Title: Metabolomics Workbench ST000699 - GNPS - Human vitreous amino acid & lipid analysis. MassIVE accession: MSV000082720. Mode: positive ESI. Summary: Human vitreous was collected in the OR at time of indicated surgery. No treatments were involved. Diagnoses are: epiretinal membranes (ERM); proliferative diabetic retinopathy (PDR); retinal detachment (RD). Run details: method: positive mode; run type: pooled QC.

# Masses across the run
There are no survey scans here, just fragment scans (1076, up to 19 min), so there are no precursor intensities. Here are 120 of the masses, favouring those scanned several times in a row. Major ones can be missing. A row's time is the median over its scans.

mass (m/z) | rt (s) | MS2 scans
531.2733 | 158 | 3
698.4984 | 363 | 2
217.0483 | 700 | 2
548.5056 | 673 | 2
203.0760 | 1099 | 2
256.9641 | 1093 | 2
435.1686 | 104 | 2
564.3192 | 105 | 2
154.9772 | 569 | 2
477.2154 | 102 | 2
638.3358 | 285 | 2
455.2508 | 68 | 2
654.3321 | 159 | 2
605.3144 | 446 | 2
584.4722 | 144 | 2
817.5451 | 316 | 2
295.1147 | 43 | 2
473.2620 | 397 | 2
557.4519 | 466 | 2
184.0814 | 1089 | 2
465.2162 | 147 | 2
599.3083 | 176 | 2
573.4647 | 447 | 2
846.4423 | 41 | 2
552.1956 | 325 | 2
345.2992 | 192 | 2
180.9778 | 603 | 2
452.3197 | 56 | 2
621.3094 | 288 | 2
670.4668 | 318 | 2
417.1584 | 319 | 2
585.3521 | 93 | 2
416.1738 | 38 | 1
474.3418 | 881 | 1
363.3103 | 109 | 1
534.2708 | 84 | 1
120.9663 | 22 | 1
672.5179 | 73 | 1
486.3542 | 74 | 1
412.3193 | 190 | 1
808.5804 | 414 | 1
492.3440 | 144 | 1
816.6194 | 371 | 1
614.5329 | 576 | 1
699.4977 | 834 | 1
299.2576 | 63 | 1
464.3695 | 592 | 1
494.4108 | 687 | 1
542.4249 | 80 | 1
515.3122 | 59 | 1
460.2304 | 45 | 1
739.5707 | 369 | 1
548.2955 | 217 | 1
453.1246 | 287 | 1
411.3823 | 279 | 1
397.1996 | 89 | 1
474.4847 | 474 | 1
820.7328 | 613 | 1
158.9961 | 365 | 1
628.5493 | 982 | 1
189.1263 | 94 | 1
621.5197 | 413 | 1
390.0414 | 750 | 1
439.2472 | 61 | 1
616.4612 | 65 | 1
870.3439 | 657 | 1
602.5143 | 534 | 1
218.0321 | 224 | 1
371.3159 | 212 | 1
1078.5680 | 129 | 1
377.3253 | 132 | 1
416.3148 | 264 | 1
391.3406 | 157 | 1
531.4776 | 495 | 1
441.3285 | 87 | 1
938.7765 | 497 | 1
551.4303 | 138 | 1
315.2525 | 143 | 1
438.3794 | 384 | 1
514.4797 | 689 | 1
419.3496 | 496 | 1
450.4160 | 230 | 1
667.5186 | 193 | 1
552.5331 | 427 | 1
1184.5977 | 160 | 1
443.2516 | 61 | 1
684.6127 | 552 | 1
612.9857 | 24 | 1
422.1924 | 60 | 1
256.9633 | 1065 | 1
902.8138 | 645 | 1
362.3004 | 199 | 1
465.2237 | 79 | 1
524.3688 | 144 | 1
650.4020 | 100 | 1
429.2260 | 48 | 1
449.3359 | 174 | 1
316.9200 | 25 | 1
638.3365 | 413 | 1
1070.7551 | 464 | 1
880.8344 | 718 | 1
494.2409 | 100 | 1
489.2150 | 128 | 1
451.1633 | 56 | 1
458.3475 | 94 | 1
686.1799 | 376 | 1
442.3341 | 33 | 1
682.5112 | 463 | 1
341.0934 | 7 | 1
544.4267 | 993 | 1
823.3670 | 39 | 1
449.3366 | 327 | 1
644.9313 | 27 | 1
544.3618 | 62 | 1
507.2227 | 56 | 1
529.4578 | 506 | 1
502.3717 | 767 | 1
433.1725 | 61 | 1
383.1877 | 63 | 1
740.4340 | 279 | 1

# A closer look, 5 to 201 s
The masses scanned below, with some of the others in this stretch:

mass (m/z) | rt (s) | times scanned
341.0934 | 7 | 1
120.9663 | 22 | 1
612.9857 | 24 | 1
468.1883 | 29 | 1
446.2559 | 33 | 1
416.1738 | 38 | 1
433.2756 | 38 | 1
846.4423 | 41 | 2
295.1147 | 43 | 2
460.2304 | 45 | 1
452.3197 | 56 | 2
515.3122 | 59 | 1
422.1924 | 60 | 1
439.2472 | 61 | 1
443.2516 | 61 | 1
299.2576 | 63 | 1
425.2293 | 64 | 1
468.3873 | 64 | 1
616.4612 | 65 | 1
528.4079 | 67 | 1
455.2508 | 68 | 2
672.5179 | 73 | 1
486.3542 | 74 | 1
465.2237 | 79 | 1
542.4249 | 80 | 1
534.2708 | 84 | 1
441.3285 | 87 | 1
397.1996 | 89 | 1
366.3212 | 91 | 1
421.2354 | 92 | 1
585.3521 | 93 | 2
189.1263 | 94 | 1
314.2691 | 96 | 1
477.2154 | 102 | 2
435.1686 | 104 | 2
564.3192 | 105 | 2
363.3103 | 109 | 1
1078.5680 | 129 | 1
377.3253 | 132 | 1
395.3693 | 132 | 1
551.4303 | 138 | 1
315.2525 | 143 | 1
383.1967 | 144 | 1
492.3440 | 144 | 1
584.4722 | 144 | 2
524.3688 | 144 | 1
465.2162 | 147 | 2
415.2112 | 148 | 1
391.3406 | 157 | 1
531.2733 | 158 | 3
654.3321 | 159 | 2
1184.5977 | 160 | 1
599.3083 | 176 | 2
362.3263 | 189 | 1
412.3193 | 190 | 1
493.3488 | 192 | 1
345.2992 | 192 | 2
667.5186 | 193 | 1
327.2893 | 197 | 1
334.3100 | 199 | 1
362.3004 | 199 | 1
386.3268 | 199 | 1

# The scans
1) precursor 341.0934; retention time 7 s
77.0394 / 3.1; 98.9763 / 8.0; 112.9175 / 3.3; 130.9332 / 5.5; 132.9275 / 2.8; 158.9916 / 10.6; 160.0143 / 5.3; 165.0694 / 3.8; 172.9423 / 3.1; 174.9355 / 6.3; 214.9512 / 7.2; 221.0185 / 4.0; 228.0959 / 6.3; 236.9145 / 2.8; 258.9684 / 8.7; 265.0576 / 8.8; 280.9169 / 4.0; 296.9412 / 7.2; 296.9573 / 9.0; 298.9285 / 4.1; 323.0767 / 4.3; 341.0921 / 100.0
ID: Fragments with one fitting formula: 77.0394 C6H5+. No confident formula. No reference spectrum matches.

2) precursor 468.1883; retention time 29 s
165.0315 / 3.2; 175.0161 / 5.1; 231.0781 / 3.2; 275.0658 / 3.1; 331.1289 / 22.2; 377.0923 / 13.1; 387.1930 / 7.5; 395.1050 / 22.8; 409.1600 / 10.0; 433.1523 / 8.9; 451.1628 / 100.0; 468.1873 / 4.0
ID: Precursor loses NH3 to 451.1628. No confident formula. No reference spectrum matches.

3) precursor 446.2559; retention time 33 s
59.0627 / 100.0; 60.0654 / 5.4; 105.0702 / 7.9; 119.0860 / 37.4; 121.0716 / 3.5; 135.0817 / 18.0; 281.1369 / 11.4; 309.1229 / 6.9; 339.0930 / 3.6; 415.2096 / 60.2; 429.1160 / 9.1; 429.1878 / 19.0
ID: Fragments with one fitting formula: 119.0860 C9H11+, 105.0702 C8H9+. No confident formula. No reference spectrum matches.

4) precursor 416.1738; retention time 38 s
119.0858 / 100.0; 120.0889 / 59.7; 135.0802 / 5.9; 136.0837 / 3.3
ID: Fragments with one fitting formula: 119.0858 C9H11+. No confident formula. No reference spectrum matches.

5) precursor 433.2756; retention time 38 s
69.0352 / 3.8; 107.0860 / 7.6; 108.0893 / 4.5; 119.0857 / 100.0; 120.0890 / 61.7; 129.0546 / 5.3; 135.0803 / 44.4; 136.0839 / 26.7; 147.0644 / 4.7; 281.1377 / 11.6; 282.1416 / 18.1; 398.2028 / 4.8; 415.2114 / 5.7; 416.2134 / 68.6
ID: Fragments with one fitting formula: 119.0857 C9H11+, 107.0860 C8H11+. No confident formula. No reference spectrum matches.

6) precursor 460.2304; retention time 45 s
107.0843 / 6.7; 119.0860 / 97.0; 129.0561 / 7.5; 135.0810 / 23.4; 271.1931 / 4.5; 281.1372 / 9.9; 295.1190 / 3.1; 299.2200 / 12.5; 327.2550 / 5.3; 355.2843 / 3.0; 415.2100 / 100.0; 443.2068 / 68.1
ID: Precursor loses CH3NO to 415.2100. Fragments with one fitting formula: 135.0810 C9H11O+, 119.0860 C9H11+. No confident formula. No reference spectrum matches.

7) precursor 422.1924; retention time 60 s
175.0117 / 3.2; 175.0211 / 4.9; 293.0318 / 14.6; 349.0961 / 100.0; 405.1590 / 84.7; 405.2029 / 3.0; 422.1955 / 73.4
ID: Composition C23H29NNaO5+; not identified further. This ion alone may not settle the call. Much of the strong signal is not assigned to this ion.

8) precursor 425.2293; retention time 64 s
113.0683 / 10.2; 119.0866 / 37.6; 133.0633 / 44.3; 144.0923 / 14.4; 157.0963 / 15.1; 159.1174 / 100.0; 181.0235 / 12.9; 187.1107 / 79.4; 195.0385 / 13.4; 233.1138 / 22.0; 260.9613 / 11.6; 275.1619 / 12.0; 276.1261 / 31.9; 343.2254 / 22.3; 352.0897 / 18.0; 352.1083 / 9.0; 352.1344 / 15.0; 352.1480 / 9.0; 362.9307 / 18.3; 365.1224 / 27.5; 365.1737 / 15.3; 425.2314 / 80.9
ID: Ion formula probably C26H33O5+. This scan alone may not settle the call.
Peaks:
119.0866 = C9H11+
144.0923 = C11H12+•
159.1174 = C12H15+
187.1107 = C13H15O+
343.2254 = C22H31O3+ (C4H2O2 lost)
365.1737 = C23H25O4+ (C3H8O lost)
425.2314 = precursor

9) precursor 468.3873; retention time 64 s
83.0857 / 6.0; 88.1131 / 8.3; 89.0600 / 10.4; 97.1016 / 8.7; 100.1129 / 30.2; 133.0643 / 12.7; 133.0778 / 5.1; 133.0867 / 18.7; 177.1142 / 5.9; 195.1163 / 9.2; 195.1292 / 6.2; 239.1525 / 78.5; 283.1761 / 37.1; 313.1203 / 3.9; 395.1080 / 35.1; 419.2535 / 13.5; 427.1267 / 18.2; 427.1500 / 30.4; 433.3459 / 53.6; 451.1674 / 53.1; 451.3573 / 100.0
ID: Fragments with one fitting formula: 133.0867 C6H13O3+, 100.1129 C6H14N+, 97.1016 C7H13+, 89.0600 C4H9O2+, 88.1131 C5H14N+, 83.0857 C6H11+. Possible markers: 133.0867 (polyethylene glycol unit). No confident formula. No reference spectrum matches.

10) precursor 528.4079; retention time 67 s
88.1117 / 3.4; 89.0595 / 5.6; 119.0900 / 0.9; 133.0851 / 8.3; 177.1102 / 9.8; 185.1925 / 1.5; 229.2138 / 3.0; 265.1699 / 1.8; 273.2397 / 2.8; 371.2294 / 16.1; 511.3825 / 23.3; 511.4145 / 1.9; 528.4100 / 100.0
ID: [M+NH4]+ of C26H54O9; a weak lead is CCCCCCCCCCOCCOCCOCCOCCOCCOCCOCCOCCO or something close to it. Class: Organooxygen compounds.
Peaks:
89.0595 = C4H9O2+
133.0851 = C6H13O3+
371.2294 = C16H35O9+ (C10H23N lost)
511.3825 = C26H55O9+ (NH3 lost)
528.4100 = precursor

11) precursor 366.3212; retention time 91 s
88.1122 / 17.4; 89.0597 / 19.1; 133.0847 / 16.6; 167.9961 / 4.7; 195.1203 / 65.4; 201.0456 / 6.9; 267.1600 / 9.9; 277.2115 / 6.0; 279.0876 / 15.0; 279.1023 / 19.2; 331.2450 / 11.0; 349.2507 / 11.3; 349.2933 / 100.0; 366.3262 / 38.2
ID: Fragments with one fitting formula: 89.0597 C4H9O2+, 88.1122 C5H14N+. Possible markers: 89.0597 (polyethylene glycol unit). No confident formula. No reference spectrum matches.

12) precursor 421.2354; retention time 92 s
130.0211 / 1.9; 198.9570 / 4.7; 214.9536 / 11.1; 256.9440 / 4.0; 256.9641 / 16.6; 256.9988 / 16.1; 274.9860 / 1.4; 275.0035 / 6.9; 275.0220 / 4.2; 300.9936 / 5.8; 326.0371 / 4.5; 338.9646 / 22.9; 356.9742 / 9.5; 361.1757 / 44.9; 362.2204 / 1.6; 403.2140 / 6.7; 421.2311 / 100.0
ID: Ion formula probably C18H39NaO7P+. This ion alone may not settle the call.

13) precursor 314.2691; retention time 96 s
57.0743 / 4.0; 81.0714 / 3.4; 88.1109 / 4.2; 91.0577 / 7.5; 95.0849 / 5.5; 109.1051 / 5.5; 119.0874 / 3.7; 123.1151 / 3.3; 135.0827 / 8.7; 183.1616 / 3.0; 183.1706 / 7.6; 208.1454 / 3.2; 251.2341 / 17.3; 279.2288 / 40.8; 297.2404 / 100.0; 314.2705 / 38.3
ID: Composition C18H36NO3+; not identified further. This scan alone may not settle the call.

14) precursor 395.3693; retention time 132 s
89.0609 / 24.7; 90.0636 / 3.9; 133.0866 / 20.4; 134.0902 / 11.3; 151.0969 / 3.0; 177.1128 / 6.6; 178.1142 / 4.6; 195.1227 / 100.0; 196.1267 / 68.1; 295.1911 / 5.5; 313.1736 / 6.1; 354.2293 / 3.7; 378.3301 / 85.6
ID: Fragments with one fitting formula: 133.0866 C6H13O3+, 89.0609 C4H9O2+. Possible markers: 133.0866 (polyethylene glycol unit), 89.0609 (polyethylene glycol unit). No confident formula. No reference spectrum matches.

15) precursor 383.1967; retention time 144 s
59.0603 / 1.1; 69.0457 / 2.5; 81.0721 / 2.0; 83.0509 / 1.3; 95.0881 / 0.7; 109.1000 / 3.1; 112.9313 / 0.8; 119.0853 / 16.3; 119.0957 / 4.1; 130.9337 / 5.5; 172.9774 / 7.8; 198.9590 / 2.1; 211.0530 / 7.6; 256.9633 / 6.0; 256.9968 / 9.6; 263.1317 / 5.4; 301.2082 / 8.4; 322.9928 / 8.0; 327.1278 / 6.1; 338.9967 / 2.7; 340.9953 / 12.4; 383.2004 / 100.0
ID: Fragments with one fitting formula: 119.0853 C9H11+, 69.0457 C3H5N2+, 59.0603 C2H7N2+. No confident formula. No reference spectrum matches.

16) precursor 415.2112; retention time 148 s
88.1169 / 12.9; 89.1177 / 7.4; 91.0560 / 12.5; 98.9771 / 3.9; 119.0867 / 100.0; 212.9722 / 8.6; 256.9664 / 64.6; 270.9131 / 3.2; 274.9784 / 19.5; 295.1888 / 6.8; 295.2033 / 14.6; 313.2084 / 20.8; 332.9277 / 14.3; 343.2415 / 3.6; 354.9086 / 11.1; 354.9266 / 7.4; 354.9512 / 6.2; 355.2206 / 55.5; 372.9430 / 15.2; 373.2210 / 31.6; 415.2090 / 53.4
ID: Ion formula probably C24H31O6+.

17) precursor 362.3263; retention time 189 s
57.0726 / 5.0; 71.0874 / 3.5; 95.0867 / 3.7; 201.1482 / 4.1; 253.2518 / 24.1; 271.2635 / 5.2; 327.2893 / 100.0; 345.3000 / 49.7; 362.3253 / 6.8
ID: Likely the lipid MG 17:0 (C20H40O4, [M+NH4]+).
Peaks:
253.2518 = C17H33O+
271.2635 = C17H35O2+ (C3H9NO2 lost)
327.2893 = C20H39O3+ (H2O + NH3 lost)
345.3000 = C20H41O4+ (NH3 lost)
362.3253 = precursor

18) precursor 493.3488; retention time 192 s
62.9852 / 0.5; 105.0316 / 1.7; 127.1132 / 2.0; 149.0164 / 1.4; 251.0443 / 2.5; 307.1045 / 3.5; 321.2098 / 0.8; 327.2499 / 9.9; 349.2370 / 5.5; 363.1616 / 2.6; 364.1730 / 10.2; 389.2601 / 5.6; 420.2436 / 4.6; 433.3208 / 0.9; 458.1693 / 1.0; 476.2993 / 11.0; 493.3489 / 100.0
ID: Composition C27H50NaO6+; not identified further.

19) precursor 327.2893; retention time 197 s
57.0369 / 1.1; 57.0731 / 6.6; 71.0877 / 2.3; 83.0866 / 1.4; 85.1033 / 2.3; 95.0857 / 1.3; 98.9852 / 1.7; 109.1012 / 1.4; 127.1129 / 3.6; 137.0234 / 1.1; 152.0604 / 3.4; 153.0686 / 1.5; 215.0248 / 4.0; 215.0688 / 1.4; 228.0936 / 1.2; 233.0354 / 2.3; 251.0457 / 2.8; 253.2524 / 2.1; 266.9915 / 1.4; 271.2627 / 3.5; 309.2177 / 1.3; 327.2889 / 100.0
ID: Composition C20H39O3+; not identified further. This scan alone may not settle the call.

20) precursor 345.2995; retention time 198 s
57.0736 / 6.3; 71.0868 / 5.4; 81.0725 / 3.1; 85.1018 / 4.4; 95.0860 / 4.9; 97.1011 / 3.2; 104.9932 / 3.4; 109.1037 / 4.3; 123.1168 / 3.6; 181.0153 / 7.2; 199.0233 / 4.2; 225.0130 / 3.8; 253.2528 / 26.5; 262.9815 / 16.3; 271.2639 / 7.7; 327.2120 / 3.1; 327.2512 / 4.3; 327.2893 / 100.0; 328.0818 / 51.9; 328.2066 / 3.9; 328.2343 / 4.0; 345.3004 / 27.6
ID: Comes out with scan 17, and together they fit one molecule, C20H40O4, as [M+NH4]+ there and [M+H]+ here. Tentatively the lipid MG 17:0 (C20H40O4, [M+H]+). This scan alone may not settle the call.
Peaks:
85.1018 = C6H13+
95.0860 = C7H11+
253.2528 = C17H33O+ (C3H8O3 lost)
271.2639 = C17H35O2+ (C3H6O2 lost)
327.2893 = C20H39O3+ (H2O lost)
345.3004 = precursor

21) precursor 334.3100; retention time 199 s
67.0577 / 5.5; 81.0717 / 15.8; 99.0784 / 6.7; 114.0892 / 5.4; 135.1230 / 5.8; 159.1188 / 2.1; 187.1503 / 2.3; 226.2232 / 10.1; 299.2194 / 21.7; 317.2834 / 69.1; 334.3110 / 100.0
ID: Ion formula probably C22H40NO+.
Peaks:
317.2834 = C22H37O+ (NH3 lost)
334.3110 = precursor

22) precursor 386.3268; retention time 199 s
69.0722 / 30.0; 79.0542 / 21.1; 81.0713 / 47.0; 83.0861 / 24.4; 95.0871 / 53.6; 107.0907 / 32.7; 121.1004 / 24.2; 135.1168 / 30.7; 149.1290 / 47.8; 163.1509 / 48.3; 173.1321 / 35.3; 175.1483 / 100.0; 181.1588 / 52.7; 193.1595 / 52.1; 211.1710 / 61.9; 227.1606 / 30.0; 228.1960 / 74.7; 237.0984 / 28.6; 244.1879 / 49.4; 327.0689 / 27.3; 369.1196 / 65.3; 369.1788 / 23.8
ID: Ion formula probably C22H44NO4+.

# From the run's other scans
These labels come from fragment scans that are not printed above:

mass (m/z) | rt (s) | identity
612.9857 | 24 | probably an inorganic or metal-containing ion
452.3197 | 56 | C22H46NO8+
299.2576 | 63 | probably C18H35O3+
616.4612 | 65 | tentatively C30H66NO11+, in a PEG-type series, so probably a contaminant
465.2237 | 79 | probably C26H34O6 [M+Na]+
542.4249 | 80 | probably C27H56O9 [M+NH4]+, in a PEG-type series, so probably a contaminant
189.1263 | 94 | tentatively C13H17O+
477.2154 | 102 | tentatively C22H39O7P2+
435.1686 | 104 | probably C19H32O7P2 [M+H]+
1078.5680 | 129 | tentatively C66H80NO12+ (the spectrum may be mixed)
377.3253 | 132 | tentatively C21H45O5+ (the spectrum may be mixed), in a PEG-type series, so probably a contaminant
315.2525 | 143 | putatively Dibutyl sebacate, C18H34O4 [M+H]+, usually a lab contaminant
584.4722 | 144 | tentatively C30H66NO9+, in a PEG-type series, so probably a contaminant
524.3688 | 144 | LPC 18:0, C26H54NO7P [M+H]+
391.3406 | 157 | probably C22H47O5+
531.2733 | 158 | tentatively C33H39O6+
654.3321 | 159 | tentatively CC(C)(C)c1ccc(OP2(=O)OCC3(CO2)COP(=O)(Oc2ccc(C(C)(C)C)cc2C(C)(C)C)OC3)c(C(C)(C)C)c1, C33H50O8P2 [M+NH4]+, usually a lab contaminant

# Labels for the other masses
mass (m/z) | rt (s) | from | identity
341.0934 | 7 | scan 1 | unknown
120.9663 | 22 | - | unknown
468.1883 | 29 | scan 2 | unknown
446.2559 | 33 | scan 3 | unknown
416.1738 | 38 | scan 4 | unknown
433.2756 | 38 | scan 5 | unknown
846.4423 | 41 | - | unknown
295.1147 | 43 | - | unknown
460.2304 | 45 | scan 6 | unknown
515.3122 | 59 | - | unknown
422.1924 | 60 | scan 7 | probably C23H29NNaO5+ (the spectrum may be mixed)
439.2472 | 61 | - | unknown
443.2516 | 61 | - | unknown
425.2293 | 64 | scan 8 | tentatively C26H33O5+
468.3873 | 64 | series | probably a PEG-type polymer or detergent, in a series with steps of C2H4O
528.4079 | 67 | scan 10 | tentatively CCCCCCCCCCOCCOCCOCCOCCOCCOCCOCCOCCO or an isomer, C26H54O9 [M+NH4]+, usually a lab contaminant
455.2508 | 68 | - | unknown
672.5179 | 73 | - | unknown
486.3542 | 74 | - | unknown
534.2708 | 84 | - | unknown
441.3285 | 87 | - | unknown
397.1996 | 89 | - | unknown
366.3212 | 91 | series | probably a PEG-type polymer or detergent, in a series with steps of C2H4O
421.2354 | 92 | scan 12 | tentatively C18H39NaO7P+
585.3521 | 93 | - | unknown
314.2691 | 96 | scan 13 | probably C18H36NO3+
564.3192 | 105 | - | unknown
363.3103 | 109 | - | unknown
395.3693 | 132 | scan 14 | unknown
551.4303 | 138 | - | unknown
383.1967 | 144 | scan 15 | unknown
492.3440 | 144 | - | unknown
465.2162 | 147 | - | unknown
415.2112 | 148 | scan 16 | tentatively C24H31O6+
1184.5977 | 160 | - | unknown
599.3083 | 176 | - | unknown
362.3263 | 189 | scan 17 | likely MG 17:0, C20H40O4 [M+NH4]+
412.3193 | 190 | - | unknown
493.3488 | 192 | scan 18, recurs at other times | probably C27H50NaO6+ (perhaps background, or a peak's tail)
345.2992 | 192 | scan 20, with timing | probably [M+H]+ of the molecule that gives 362.3263 (likely MG 17:0)
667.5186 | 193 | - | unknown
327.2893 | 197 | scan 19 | probably C20H39O3+
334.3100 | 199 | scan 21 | tentatively C22H40NO+
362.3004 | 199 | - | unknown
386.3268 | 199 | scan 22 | tentatively C22H44NO4+

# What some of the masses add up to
- At 189 s, 2 masses probably come from one molecule, likely MG 17:0 (C20H40O4): 362.3263 [M+NH4]+ and 345.2992 [M+H]+.